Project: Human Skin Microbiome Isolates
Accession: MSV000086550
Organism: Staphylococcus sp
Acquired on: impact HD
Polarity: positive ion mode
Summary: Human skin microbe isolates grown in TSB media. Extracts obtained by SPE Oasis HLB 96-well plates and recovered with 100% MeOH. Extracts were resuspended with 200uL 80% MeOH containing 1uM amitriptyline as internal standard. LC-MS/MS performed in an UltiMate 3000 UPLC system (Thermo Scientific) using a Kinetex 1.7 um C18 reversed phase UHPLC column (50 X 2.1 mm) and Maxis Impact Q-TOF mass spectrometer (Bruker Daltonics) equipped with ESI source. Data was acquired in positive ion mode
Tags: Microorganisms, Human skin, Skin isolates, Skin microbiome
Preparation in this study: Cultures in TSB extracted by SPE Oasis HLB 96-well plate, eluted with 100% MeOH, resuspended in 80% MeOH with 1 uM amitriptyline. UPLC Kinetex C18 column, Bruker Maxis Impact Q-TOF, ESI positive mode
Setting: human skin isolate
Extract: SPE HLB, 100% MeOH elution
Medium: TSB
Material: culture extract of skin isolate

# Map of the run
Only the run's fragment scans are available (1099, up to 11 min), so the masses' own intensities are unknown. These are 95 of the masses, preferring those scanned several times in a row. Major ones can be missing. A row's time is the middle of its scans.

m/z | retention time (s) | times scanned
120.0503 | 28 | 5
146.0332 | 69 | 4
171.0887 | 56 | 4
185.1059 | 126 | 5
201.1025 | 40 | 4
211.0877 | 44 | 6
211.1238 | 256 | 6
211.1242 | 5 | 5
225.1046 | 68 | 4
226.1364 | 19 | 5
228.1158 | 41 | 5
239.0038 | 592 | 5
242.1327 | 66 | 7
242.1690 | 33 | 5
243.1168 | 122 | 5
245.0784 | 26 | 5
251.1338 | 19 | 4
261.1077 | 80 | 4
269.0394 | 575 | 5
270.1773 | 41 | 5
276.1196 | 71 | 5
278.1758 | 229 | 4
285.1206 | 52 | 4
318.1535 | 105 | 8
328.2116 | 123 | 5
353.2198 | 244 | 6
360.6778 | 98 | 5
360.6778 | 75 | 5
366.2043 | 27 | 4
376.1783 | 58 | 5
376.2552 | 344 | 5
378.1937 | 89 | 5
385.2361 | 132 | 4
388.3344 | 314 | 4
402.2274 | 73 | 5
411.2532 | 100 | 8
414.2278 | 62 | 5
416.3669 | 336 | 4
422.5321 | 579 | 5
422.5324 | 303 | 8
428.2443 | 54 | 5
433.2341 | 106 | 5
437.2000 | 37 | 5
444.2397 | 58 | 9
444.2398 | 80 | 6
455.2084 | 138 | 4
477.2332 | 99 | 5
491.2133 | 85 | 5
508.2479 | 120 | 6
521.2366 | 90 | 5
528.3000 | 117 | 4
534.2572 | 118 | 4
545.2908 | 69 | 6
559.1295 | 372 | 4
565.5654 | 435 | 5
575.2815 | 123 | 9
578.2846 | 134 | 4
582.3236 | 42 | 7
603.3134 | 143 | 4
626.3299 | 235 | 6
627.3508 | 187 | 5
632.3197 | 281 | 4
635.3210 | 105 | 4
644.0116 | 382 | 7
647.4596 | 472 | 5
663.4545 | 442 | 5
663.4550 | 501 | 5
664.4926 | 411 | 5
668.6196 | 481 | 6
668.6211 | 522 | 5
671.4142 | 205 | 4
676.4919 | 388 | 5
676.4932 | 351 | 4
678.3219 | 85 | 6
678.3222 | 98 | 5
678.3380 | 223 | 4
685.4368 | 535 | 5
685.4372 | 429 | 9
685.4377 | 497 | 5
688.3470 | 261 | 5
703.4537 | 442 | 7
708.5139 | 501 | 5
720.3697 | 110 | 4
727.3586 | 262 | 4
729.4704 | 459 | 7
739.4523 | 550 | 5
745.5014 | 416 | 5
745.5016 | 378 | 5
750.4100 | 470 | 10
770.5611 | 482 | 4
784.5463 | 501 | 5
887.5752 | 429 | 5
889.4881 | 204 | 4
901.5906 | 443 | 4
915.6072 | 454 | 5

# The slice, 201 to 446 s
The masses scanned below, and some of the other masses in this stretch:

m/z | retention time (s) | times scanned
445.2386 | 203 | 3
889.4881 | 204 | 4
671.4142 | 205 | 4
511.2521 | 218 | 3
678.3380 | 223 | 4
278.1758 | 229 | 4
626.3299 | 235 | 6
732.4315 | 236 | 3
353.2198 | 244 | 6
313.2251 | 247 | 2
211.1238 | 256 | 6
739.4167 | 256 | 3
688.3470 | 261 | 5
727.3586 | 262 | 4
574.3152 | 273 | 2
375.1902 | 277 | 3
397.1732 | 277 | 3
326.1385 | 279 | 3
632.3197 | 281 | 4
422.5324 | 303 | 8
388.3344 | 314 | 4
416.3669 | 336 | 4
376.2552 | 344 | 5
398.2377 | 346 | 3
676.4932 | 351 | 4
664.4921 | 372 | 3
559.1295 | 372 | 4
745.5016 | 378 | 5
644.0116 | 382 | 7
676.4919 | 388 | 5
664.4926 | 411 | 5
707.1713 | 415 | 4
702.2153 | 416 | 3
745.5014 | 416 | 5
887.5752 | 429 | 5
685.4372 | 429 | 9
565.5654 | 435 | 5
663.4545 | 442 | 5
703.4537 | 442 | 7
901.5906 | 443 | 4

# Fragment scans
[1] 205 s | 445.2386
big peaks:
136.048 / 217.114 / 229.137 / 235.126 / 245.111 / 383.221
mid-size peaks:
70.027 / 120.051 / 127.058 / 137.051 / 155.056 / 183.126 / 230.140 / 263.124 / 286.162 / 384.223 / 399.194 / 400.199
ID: Probably not a sample metabolite as such: magnesium adduct ion, MgC17H38N2O8Na+. (p = 0.53)

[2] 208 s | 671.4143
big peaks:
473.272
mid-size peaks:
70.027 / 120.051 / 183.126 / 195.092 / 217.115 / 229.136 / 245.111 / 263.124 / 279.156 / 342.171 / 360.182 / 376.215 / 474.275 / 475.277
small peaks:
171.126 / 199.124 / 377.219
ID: Ion formula probably C35H55N6O7+. This spectrum alone may not be enough to confirm it. (p = 0.65)

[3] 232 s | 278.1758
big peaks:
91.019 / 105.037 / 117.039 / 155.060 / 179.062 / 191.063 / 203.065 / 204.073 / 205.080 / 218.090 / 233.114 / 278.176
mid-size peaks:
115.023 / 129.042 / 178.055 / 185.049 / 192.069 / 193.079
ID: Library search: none. No confident formula.

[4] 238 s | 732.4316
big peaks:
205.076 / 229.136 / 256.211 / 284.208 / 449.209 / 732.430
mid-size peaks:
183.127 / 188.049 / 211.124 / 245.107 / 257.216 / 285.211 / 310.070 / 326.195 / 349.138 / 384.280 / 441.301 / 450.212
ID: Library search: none. No confident formula.

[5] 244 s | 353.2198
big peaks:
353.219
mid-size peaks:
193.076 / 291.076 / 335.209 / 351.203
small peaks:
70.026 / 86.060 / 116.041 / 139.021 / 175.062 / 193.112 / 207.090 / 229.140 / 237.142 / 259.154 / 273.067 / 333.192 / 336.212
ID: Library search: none. No confident formula. Neutral losses: H2O to 335.209. By mass alone: 86.060 C4H8NO+.

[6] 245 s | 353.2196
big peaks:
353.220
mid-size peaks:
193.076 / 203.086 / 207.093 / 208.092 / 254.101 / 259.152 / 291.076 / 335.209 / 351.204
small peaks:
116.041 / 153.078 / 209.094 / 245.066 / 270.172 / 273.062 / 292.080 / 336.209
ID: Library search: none. No confident formula. Neutral losses: H2O to 335.209.

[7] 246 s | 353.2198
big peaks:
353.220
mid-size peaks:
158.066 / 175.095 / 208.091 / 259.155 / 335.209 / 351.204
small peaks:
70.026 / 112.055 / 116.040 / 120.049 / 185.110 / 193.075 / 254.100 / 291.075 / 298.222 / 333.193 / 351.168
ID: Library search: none. No confident formula. Neutral losses: H2O to 335.209.

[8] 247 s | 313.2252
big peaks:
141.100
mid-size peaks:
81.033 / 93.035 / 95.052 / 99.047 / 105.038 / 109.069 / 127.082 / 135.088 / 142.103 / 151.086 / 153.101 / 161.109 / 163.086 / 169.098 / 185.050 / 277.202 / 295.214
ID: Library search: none. No confident formula. Neutral losses: H2O to 295.214, 2 H2O to 277.202. By mass alone: 151.086 C8H11N2O+.

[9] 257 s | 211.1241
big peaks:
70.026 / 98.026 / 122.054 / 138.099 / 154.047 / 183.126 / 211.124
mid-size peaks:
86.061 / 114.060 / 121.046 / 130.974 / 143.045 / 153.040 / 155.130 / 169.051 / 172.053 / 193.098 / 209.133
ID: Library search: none. No confident formula.

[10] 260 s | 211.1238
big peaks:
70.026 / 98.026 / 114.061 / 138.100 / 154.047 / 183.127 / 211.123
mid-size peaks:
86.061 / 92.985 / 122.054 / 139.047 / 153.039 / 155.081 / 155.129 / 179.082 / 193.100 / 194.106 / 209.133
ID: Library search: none. No confident formula. Neutral losses: CO to 183.127.

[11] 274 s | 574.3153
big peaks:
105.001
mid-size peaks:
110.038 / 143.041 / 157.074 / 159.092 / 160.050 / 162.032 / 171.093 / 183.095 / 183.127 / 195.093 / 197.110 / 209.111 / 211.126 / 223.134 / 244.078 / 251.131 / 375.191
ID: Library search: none. No confident formula. By mass alone: 160.050 C8H6N3O+, 159.092 C10H11N2+.

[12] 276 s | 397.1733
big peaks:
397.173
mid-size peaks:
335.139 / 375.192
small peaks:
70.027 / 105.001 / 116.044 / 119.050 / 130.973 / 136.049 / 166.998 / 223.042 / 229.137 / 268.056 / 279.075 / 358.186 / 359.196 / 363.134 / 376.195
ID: Ion formula probably C20H26N2NaO5+. A better scan would help confirm this.

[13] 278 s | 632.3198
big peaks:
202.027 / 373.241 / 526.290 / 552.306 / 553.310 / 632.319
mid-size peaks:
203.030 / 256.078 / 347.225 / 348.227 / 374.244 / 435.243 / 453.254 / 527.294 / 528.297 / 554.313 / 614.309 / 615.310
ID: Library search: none. No confident formula. Neutral losses: H2O to 614.309.

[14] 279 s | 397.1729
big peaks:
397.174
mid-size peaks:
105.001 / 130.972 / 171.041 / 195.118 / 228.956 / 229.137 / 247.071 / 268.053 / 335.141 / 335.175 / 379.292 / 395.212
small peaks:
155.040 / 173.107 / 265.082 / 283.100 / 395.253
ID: Ion formula probably C20H26N2NaO5+. A better scan would help confirm this.

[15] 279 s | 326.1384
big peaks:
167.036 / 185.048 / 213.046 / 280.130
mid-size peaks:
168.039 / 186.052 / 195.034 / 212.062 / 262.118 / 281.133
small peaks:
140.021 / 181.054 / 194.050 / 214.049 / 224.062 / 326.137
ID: C19H20NO4+; most likely C19H19NO4 as [M+H]+. No structure assigned.

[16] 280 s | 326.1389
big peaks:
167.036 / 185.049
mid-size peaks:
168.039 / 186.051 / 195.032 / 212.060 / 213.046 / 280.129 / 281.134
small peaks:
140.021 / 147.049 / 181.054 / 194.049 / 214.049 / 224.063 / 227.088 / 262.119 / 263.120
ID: C19H20NO4+; most likely C19H19NO4 as [M+H]+. No structure assigned.

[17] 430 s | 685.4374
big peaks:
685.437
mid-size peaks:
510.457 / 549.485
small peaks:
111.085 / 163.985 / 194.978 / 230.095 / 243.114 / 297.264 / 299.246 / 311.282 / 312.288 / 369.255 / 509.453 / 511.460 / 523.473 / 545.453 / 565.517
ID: Ion formula probably C37H67O7P2+. A better scan would help confirm this.

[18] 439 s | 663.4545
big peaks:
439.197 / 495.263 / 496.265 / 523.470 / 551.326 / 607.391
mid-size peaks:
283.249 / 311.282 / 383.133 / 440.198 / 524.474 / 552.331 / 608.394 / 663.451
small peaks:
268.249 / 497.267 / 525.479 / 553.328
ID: Ion formula C42H64O4P+; adduct and structure open. A better scan would help confirm this.

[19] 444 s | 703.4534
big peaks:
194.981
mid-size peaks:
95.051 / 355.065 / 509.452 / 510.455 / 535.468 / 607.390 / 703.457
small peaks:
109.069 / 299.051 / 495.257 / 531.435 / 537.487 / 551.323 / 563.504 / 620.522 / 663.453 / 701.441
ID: Ion formula probably C35H69NaO10P+.

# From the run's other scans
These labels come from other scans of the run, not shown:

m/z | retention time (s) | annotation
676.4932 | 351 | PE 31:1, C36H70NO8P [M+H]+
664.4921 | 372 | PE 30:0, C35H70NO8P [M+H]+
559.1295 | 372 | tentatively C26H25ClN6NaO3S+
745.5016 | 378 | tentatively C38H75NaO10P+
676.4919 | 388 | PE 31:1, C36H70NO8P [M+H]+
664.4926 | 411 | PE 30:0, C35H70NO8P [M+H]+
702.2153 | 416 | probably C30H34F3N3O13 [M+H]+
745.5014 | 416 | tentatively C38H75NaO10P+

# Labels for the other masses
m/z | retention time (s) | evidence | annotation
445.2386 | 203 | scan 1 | probably a magnesium adduct ion
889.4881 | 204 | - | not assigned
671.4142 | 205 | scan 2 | tentatively C35H55N6O7+
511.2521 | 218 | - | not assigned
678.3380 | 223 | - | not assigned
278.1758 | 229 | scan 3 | not assigned
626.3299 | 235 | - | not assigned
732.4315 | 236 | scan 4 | not assigned
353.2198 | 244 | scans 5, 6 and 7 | not assigned
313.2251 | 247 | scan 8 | not assigned
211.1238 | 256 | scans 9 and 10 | not assigned
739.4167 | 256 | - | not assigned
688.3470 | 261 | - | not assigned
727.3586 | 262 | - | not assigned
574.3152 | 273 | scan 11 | not assigned
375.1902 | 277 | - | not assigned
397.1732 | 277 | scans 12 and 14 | tentatively C20H26N2NaO5+
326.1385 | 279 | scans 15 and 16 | probably C19H19NO4 [M+H]+
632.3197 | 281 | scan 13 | not assigned
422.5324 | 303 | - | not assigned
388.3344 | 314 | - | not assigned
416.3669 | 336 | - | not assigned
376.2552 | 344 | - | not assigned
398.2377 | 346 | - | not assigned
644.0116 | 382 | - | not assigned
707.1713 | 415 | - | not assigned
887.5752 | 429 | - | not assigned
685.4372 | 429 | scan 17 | tentatively C37H67O7P2+
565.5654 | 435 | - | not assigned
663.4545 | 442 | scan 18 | probably C42H64O4P+
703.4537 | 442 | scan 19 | tentatively C35H69NaO10P+
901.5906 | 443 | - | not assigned